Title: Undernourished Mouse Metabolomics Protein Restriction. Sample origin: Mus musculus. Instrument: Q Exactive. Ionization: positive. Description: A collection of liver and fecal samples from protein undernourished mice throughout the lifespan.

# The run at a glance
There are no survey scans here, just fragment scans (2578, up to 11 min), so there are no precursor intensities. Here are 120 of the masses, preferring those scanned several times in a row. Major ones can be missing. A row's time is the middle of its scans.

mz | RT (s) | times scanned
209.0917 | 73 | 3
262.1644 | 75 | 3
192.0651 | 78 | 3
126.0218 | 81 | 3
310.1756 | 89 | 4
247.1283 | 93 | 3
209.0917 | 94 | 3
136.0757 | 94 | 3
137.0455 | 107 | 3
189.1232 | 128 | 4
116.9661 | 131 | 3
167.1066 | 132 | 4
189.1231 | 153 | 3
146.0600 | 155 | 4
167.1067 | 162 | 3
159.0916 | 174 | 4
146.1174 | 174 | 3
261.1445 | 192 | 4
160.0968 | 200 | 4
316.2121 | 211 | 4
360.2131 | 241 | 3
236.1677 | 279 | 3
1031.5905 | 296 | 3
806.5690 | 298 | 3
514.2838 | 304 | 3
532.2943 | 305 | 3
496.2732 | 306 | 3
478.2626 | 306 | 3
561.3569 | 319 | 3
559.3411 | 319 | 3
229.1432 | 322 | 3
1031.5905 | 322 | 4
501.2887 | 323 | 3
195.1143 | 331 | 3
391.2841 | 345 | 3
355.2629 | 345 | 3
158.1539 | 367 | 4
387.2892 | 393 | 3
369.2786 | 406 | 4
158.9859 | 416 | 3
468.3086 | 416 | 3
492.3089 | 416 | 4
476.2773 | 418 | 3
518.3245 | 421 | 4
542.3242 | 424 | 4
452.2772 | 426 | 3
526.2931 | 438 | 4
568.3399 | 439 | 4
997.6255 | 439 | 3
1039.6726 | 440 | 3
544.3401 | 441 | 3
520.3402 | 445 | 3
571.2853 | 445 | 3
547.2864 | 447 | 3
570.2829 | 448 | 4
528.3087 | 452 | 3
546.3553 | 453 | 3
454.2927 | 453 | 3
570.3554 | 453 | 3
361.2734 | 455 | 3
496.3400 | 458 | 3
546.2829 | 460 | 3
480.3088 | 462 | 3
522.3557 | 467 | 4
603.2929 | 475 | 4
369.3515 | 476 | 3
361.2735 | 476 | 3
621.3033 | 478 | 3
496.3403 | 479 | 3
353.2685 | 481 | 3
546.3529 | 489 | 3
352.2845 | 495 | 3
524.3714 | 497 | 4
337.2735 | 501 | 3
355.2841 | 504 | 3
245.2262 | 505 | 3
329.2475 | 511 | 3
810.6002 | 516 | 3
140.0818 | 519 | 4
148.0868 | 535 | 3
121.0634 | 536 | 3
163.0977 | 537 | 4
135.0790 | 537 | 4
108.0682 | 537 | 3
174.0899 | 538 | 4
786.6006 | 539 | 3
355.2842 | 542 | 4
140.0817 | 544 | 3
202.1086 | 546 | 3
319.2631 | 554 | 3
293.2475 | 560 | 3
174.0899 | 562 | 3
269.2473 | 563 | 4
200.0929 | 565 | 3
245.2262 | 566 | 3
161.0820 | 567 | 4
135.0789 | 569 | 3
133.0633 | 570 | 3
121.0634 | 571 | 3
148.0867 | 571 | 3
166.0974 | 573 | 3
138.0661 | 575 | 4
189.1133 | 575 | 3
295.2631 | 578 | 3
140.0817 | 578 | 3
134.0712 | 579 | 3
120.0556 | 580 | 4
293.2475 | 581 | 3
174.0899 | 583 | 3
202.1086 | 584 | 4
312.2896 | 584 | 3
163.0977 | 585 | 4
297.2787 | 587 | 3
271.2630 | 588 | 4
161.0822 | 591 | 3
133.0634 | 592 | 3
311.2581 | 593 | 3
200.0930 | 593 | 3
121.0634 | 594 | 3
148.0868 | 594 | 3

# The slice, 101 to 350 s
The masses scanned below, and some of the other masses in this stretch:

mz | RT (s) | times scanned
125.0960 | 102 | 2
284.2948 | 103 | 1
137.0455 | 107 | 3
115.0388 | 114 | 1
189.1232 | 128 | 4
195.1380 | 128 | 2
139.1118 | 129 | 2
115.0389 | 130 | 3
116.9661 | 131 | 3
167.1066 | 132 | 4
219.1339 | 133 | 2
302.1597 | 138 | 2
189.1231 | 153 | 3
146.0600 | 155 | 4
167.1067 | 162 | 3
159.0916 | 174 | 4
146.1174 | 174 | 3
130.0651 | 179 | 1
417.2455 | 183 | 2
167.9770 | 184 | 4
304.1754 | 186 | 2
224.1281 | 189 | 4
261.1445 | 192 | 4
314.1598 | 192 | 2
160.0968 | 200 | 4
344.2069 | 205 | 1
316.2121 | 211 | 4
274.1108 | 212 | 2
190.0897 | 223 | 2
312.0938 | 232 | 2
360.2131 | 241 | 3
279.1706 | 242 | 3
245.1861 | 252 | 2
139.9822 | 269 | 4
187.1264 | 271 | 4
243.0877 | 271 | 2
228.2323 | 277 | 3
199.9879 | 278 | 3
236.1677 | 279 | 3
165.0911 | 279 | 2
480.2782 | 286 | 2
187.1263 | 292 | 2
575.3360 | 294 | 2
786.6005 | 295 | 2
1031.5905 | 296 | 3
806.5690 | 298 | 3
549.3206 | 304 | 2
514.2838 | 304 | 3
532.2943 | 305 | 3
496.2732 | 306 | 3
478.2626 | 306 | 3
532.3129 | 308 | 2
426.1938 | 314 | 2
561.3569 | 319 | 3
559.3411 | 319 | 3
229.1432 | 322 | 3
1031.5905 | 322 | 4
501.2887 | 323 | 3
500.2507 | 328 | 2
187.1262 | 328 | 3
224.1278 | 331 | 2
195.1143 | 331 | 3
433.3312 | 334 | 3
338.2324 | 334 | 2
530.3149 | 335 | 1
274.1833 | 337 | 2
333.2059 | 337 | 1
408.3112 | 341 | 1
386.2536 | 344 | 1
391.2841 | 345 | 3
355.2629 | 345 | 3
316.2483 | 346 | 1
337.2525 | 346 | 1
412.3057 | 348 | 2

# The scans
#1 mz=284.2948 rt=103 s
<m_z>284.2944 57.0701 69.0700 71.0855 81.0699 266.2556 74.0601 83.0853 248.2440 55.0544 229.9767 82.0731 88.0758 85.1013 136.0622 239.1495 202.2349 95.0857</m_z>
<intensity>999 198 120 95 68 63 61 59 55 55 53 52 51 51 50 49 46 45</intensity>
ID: Ion C18H38NO+, likely [M+H]+ of C18H37NO; structure open.
Peak assignments:
- 284.2944 C18H38NO+ precursor
- 95.0857 C7H11+
- 88.0758 C4H10NO+ (C14H28 lost)
- 85.1013 C6H13+ (C12H25NO lost)
- 83.0853 C6H11+
- 81.0699 C6H9+
- 74.0601 C3H8NO+
- 71.0855 C5H11+
- 69.0700 C5H9+
- 57.0701 C4H9+
- 55.0544 C4H7+

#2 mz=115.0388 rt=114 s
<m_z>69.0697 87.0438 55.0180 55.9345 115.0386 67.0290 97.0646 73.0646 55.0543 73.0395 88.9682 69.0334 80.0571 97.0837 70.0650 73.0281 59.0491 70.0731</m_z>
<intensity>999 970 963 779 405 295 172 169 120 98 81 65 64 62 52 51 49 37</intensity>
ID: Composition C5H7O3+; not identified further. This scan alone may not settle the call.

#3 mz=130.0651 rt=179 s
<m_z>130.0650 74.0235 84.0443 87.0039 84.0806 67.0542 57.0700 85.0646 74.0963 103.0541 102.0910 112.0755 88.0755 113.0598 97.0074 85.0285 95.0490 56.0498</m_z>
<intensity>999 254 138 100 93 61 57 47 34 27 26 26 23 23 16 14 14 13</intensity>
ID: Ion formula probably C9H8N+. May be an in-source fragment.

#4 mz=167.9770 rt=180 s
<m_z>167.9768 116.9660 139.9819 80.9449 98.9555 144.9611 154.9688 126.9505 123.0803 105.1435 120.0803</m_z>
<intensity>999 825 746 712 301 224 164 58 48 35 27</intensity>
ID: Reads as inorganic or metal-containing ion.

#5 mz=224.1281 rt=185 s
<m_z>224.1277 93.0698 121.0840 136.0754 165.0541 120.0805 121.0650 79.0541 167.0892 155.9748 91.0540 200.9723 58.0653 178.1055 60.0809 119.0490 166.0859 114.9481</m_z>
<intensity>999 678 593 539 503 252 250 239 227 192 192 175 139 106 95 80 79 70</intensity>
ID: Ion formula probably C12H18NO3+.
Peak assignments:
- 224.1277 C12H18NO3+ precursor
- 166.0859 C9H12NO2+ (C3H6O lost)
- 165.0541 C9H9O3+ (C3H9N lost)
- 136.0754 C8H10NO+ (C4H8O2 lost)
- 121.0650 C8H9O+ (C4H9NO2 lost)
- 120.0805 C8H10N+ (C4H8O3 lost)
- 119.0490 C8H7O+ (C4H11NO2 lost)
- 93.0698 C7H9+ (C5H9NO3 lost)
- 91.0540 C7H7+ (C5H11NO3 lost)
- 79.0541 C6H7+ (C6H11NO3 lost)
- 60.0809 C3H10N+ (C9H8O3 lost)
- 58.0653 C3H8N+ (C9H10O3 lost)

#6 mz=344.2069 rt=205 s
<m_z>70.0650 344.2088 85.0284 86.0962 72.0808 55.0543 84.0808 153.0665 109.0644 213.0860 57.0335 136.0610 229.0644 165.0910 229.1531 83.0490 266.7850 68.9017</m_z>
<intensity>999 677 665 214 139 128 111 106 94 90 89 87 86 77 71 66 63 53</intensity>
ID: Formula candidates: C17H30NO6+, score 0.75. Under C17H30NO6+: fragments: 165.0910 C10H13O2+, 109.0644 C7H9O+, 85.0284 C4H5O2+, 83.0490 C5H7O+, 57.0335 C3H5O+, 55.0543 C4H7+.

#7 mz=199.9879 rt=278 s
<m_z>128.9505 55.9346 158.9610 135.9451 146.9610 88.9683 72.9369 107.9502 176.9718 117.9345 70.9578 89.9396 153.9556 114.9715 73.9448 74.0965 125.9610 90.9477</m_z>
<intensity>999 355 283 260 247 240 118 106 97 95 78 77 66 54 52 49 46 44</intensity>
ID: Reads as inorganic or metal-containing ion.

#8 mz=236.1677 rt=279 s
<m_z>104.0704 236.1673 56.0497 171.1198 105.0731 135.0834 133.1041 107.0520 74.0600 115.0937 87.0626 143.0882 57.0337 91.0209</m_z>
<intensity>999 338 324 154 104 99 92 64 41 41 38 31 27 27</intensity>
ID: Formula candidates: C11H26NO2S+, score 0.86. Top candidate: [M+H]+ of C11H25NO2S. Under C11H26NO2S+: fragments: 171.1198 C10H19S+, 135.0834 C6H15OS+, 133.1041 C7H17S+, 107.0520 C4H11OS+, 104.0704 C4H10NO2+, 74.0600 C3H8NO+, 56.0497 C3H6N+.

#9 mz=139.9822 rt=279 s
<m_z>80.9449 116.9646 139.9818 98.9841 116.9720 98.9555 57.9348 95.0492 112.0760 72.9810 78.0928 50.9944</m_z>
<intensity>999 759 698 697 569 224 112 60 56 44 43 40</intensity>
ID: Reads as inorganic or metal-containing ion.

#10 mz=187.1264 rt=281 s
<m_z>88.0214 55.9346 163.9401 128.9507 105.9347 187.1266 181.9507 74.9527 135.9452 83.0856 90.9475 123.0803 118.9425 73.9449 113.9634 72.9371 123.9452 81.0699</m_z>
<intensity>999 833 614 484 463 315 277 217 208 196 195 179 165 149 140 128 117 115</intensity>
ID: Composition C9H19N2S+; not identified further. This scan alone may not settle the call. Some main peaks are unassigned, so the spectrum may be mixed.

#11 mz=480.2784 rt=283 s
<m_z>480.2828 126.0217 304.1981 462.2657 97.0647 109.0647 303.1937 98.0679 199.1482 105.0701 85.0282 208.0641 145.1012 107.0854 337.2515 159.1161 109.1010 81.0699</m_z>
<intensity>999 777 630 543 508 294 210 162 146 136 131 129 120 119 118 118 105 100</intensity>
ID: Fragments with one fitting formula: 159.1161 C12H15+, 145.1012 C11H13+, 109.1010 C8H13+, 109.0647 C7H9O+, 107.0854 C8H11+, 105.0701 C8H9+, 97.0647 C6H9O+, 85.0282 C4H5O2+, 81.0699 C6H9+.

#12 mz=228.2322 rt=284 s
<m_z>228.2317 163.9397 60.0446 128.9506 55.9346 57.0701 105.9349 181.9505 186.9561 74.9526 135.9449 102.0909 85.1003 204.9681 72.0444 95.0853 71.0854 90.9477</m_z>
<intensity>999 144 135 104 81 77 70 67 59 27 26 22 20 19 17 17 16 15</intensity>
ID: Composition C14H30NO+; not identified further.

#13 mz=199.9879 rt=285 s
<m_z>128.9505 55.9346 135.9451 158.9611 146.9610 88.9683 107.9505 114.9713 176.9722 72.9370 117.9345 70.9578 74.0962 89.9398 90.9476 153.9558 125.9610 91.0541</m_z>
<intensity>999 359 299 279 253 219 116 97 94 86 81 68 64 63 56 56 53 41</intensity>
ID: Reads as inorganic or metal-containing ion.

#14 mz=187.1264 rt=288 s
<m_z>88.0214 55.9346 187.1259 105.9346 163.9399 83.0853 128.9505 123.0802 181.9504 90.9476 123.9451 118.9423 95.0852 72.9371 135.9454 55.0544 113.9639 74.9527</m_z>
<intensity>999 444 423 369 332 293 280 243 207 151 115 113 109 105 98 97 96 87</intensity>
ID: Composition C9H19N2S+; not identified further. This scan alone may not settle the call. Some main peaks are unassigned, so the spectrum may be mixed.

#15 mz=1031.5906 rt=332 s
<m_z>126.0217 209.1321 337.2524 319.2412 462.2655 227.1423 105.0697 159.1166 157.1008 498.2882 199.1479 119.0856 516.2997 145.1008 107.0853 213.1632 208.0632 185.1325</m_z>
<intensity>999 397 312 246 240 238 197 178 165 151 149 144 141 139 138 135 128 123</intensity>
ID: Composition C52H91N2O14S2+; not identified further. Likely class: Steroids and steroid derivatives.
Peak assignments:
- 498.2882 C26H44NO6S+
- 462.2655 C26H40NO4S+
- 227.1423 C16H19O+
- 213.1632 C16H21+
- 208.0632 C7H14NO4S+
- 199.1479 C15H19+
- 185.1325 C14H17+
- 159.1166 C12H15+
- 157.1008 C12H13+
- 145.1008 C11H13+
- 126.0217 C2H8NO3S+
- 119.0856 C9H11+
- 107.0853 C8H11+
- 105.0697 C8H9+

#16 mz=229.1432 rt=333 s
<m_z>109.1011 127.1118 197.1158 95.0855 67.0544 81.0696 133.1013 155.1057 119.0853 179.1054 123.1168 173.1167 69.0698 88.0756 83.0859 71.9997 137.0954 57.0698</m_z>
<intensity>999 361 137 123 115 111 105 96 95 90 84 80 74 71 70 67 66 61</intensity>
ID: Ion C12H21O4+, likely [M+H]+ of C12H20O4; structure open. Likely class: Keto acids and derivatives.
Peak assignments:
- 179.1054 C11H15O2+
- 173.1167 C9H17O3+ (C3H4O lost)
- 155.1057 C9H15O2+ (C3H6O2 lost)
- 137.0954 C9H13O+ (C3H8O3 lost)
- 133.1013 C10H13+
- 127.1118 C8H15O+ (C4H6O3 lost)
- 123.1168 C9H15+ (C3H6O4 lost)
- 119.0853 C9H11+
- 109.1011 C8H13+ (C4H8O4 lost)
- 95.0855 C7H11+ (C5H10O4 lost)
- 83.0859 C6H11+ (C6H10O4 lost)
- 81.0696 C6H9+ (C6H12O4 lost)
- 69.0698 C5H9+ (C7H12O4 lost)
- 67.0544 C5H7+ (C7H14O4 lost)
- 57.0698 C4H9+ (C8H12O4 lost)

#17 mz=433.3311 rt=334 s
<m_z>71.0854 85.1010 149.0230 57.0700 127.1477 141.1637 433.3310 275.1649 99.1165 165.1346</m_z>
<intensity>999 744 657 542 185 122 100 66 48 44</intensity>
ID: Composition C27H45O4+; not identified further. Likely class: Benzene and substituted derivatives.
Peak assignments:
- 433.3310 C27H45O4+ precursor
- 149.0230 C8H5O3+
- 141.1637 C10H21+
- 127.1477 C9H19+
- 99.1165 C7H15+
- 85.1010 C6H13+
- 71.0854 C5H11+
- 57.0700 C4H9+

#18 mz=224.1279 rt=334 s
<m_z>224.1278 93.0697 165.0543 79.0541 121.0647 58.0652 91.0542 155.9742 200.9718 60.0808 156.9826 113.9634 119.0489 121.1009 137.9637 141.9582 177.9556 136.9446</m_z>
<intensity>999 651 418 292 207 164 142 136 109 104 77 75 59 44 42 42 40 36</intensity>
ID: Composition C12H18NO3+; not identified further.
Peak assignments:
- 224.1278 C12H18NO3+ precursor
- 165.0543 C9H9O3+ (C3H9N lost)
- 121.1009 C9H13+ (C3H5NO3 lost)
- 121.0647 C8H9O+ (C4H9NO2 lost)
- 119.0489 C8H7O+ (C4H11NO2 lost)
- 93.0697 C7H9+ (C5H9NO3 lost)
- 91.0542 C7H7+ (C5H11NO3 lost)
- 79.0541 C6H7+ (C6H11NO3 lost)
- 60.0808 C3H10N+ (C9H8O3 lost)
- 58.0652 C3H8N+ (C9H10O3 lost)

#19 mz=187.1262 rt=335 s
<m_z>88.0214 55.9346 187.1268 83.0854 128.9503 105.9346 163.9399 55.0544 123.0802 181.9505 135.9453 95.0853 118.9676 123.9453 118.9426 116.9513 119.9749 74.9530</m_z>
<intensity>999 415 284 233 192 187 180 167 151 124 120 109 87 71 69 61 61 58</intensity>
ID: Ion C9H19N2S+, likely [M+H]+ of C9H18N2S; structure open.
Peak assignments:
- 187.1268 C9H19N2S+ precursor
- 95.0853 C7H11+ (C2H8N2S lost)
- 88.0214 C3H6NS+ (C6H13N lost)
- 83.0854 C6H11+ (C3H8N2S lost)
- 55.0544 C4H7+ (C5H12N2S lost)
Chance of each structure for C9H18N2S [M+H]+:
- 0.56 3-cyclohexyl-1,1-dimethylthiourea, CN(C)C(=S)NC1CCCCC1
- 0.44 something else

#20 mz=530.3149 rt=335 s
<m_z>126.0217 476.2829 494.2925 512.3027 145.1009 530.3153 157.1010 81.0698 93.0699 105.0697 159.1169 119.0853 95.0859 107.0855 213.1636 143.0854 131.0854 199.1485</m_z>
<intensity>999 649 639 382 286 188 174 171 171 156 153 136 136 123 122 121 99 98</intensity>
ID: Ion C27H48NO7S+, likely [M+H]+ of C27H47NO7S; structure open. Likely class: Steroids and steroid derivatives.
Peak assignments:
- 530.3153 C27H48NO7S+ precursor
- 512.3027 C27H46NO6S+ (H2O lost)
- 494.2925 C27H44NO5S+ (2 H2O lost)
- 476.2829 C27H42NO4S+ (3 H2O lost)
- 213.1636 C16H21+
- 199.1485 C15H19+
- 159.1169 C12H15+
- 157.1010 C12H13+
- 145.1009 C11H13+
- 143.0854 C11H11+
- 131.0854 C10H11+
- 126.0217 C2H8NO3S+
- 119.0853 C9H11+
- 107.0855 C8H11+
- 105.0697 C8H9+
- 95.0859 C7H11+
- 93.0699 C7H9+
- 81.0698 C6H9+
Chance of each structure for C27H47NO7S [M+H]+:
- 0.15 CC(CCCC(=O)NCCS(=O)(=O)O)C1CCC2C3C(O)CC4CC(O)CCC4(C)C3CC(O)C12C (in silico)
- 0.03 CCC12C(O)CC3C(C(O)CC4CC(O)CCC43C)C1CCC2C(C)CCC(=O)NCCS(=O)(=O)O
- 0.82 something else

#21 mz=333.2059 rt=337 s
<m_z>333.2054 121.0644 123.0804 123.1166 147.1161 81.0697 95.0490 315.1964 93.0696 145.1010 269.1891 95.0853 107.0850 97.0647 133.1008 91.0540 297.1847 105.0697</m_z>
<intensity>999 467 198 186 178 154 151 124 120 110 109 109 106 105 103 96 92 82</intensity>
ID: Composition C20H29O4+; not identified further.
Peak assignments:
- 333.2054 C20H29O4+ precursor
- 297.1847 C20H25O2+ (2 H2O lost)
- 269.1891 C19H25O+ (CH2O2 + H2O lost)
- 147.1161 C11H15+ (C9H14O4 lost)
- 145.1010 C11H13+ (C9H16O4 lost)
- 133.1008 C10H13+
- 123.1166 C9H15+
- 123.0804 C8H11O+
- 121.0644 C8H9O+
- 107.0850 C8H11+
- 105.0697 C8H9+
- 97.0647 C6H9O+
- 95.0853 C7H11+
- 95.0490 C6H7O+
- 93.0696 C7H9+
- 91.0540 C7H7+
- 81.0697 C6H9+

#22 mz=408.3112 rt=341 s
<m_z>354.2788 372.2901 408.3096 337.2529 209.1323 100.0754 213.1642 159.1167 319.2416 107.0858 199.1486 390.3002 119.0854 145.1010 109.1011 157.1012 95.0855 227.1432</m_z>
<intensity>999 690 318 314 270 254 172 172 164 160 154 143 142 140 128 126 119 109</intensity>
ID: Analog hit: glycocholic acid | CC(CCC(=O)NCC(=O)O)C1CCC2C3C(O)CC4CC(O)CCC4(C)C3CC(O)C12C | [M+H]+ | delta -58.0055 | -C2H2O2. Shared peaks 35, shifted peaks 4. Formula C24H41NO4, [M+H]+. The scaffold is a hypothesis.
Peak assignments:
- 408.3096 C24H42NO4+ precursor
- 390.3002 C24H40NO3+ (H2O lost)
- 372.2901 C24H38NO2+ (2 H2O lost)
- 354.2788 C24H36NO+ (3 H2O lost)
- 337.2529 C24H33O+
- 319.2416 C24H31+
- 213.1642 C16H21+
- 209.1323 C16H17+
- 199.1486 C15H19+
- 159.1167 C12H15+
- 157.1012 C12H13+
- 145.1010 C11H13+
- 119.0854 C9H11+
- 109.1011 C8H13+
- 107.0858 C8H11+
- 100.0754 C5H10NO+
- 95.0855 C7H11+

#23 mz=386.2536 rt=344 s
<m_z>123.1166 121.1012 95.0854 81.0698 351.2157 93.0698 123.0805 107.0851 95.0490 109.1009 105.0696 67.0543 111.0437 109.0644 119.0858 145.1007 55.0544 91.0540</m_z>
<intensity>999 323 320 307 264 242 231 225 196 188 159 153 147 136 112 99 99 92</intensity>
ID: Composition C20H36NO6+; not identified further.
Peak assignments:
- 351.2157 C20H31O5+ (H2O + NH3 lost)
- 145.1007 C11H13+
- 123.1166 C9H15+
- 123.0805 C8H11O+
- 121.1012 C9H13+
- 119.0858 C9H11+
- 111.0437 C6H7O2+
- 109.1009 C8H13+
- 109.0644 C7H9O+
- 107.0851 C8H11+
- 105.0696 C8H9+
- 95.0854 C7H11+
- 95.0490 C6H7O+
- 93.0698 C7H9+
- 91.0540 C7H7+
- 81.0698 C6H9+
- 67.0543 C5H7+
- 55.0544 C4H7+

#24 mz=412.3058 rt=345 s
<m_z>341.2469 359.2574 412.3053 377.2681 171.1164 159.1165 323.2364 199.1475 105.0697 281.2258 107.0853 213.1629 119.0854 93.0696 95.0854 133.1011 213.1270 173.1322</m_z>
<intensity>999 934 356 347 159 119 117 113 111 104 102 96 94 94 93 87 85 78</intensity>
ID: Composition C23H42NO5+; not identified further.
Peak assignments:
- 412.3053 C23H42NO5+ precursor
- 377.2681 C23H37O4+ (H2O + NH3 lost)
- 359.2574 C23H35O3+ (2 H2O + NH3 lost)
- 341.2469 C23H33O2+
- 323.2364 C23H31O+
- 281.2258 C21H29+
- 213.1629 C16H21+
- 213.1270 C15H17O+
- 199.1475 C15H19+
- 173.1322 C13H17+
- 171.1164 C13H15+
- 159.1165 C12H15+
- 133.1011 C10H13+
- 119.0854 C9H11+
- 107.0853 C8H11+
- 105.0697 C8H9+
- 95.0854 C7H11+
- 93.0696 C7H9+

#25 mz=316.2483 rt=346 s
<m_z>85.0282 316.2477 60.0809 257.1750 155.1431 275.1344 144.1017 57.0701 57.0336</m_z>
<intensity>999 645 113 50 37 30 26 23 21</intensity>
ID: [M+H]+ of CAR 10:0, C17H33NO4; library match, given at the level the spectrum supports. Branching and the place of the chain on the backbone are not determined. Compound class: acylcarnitine.
Peak assignments:
- 316.2477 C17H34NO4+ precursor
- 257.1750 C14H25O4+ (C3H9N lost)
- 155.1431 C10H19O+ (C7H15NO3 lost)
- 144.1017 C7H14NO2+ (C10H20O2 lost)
- 85.0282 C4H5O2+
- 60.0809 C3H10N+
- 57.0701 C4H9+
- 57.0336 C3H5O+

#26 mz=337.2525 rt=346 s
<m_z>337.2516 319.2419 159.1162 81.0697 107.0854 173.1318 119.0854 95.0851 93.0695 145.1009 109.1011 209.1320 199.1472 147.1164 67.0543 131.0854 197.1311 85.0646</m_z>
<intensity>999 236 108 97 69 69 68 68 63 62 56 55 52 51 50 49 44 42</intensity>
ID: Composition C24H33O+; not identified further. May be an in-source fragment.
Peak assignments:
- 337.2516 C24H33O+ precursor
- 319.2419 C24H31+ (H2O lost)
- 209.1320 C16H17+ (C8H16O lost)
- 199.1472 C15H19+ (C9H14O lost)
- 173.1318 C13H17+ (C11H16O lost)
- 159.1162 C12H15+ (C12H18O lost)
- 147.1164 C11H15+ (C13H18O lost)
- 145.1009 C11H13+ (C13H20O lost)
- 131.0854 C10H11+
- 119.0854 C9H11+
- 109.1011 C8H13+
- 107.0854 C8H11+
- 95.0851 C7H11+
- 93.0695 C7H9+
- 85.0646 C5H9O+
- 81.0697 C6H9+
- 67.0543 C5H7+

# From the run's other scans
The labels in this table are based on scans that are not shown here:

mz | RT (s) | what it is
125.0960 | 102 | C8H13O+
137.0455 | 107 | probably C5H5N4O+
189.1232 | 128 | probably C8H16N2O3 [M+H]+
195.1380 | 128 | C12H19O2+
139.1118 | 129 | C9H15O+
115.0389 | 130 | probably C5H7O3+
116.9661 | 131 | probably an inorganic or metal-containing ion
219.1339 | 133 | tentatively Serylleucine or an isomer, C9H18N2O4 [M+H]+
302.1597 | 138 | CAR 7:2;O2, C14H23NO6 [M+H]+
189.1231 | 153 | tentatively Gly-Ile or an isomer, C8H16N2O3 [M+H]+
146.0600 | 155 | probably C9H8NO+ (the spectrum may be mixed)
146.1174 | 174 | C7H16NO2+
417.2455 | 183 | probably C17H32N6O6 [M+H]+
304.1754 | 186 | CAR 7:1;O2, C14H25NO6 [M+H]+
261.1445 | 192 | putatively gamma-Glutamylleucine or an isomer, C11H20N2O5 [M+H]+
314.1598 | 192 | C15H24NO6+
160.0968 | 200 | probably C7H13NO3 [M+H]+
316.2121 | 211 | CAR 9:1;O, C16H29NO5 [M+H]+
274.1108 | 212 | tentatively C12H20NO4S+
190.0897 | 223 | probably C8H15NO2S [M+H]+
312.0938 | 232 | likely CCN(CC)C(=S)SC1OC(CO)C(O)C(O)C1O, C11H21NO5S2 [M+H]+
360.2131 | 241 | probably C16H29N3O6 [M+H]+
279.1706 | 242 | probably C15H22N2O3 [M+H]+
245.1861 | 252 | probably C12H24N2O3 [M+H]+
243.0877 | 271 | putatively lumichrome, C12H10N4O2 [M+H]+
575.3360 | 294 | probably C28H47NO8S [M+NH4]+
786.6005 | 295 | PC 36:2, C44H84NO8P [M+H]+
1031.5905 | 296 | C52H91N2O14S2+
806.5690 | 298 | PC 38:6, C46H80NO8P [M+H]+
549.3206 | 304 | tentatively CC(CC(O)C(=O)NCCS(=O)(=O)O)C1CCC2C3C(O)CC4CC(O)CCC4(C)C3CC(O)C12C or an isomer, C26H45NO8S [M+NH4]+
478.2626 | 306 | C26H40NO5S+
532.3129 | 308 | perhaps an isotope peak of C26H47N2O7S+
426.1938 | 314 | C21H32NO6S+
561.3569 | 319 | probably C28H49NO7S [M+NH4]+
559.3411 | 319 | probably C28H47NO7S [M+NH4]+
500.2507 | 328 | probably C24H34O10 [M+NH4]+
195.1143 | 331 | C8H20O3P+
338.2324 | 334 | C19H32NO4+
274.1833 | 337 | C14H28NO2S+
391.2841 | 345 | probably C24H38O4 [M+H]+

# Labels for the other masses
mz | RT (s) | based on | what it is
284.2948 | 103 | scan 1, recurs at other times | probably C18H37NO [M+H]+ (perhaps background, or a peak's tail)
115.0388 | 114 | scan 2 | probably C5H7O3+
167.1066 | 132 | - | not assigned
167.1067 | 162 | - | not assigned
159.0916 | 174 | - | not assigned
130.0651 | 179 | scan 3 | tentatively C9H8N+
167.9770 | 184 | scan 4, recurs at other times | probably an inorganic or metal-containing ion (perhaps background, or a peak's tail)
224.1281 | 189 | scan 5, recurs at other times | tentatively C12H18NO3+ (perhaps background, or a peak's tail)
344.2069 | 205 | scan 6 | not assigned
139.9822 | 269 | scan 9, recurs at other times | probably an inorganic or metal-containing ion (perhaps background, or a peak's tail)
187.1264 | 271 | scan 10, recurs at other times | probably C9H19N2S+ (the spectrum may be mixed) (perhaps background, or a peak's tail)
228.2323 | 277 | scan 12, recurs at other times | probably C14H30NO+ (perhaps background, or a peak's tail)
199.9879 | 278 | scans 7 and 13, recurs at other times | probably an inorganic or metal-containing ion (perhaps background, or a peak's tail)
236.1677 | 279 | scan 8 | not assigned
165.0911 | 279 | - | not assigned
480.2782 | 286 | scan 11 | not assigned
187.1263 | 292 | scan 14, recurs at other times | probably C9H19N2S+ (the spectrum may be mixed) (perhaps background, or a peak's tail)
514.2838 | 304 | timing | probably [M+H-H2O]+ of the molecule that gives 549.3206 (C26H45NO8S)
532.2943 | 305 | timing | probably [M+H]+ of the molecule that gives 549.3206 (C26H45NO8S)
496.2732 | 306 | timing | probably [M+H-2H2O]+ of the molecule that gives 549.3206 (C26H45NO8S)
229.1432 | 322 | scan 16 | probably C12H20O4 [M+H]+
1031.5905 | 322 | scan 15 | C52H91N2O14S2+
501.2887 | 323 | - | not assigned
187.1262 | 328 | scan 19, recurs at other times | probably C9H18N2S [M+H]+ (perhaps background, or a peak's tail)
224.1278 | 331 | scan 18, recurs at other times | C12H18NO3+ (perhaps background, or a peak's tail)
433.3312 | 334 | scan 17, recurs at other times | C27H45O4+ (perhaps background, or a peak's tail)
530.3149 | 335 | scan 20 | probably C27H47NO7S [M+H]+
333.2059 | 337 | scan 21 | C20H29O4+
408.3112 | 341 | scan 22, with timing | probably [M+NH4]+ of the molecule that gives 391.2841 (C24H38O4)
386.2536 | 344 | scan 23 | C20H36NO6+
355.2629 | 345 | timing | probably [M+H-2H2O]+ of the molecule that gives 391.2841 (C24H38O4)
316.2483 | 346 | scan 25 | putatively CAR 10:0, C17H33NO4 [M+H]+
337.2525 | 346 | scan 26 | C24H33O+
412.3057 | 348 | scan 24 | C23H42NO5+

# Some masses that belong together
- At 304 s, 4 masses probably come from one molecule, tentatively CC(CC(O)C(=O)NCCS(=O)(=O)O)C1CCC2C3C(O)CC4CC(O)CCC4(C)C3CC(O)C12C or an isomer (C26H45NO8S): 549.3206 [M+NH4]+, 532.2943 [M+H]+, 514.2838 [M+H-H2O]+ and 496.2732 [M+H-2H2O]+.
- At 345 s, 3 masses probably come from one molecule, C24H38O4: 391.2841 [M+H]+, 408.3112 [M+NH4]+ and 355.2629 [M+H-2H2O]+.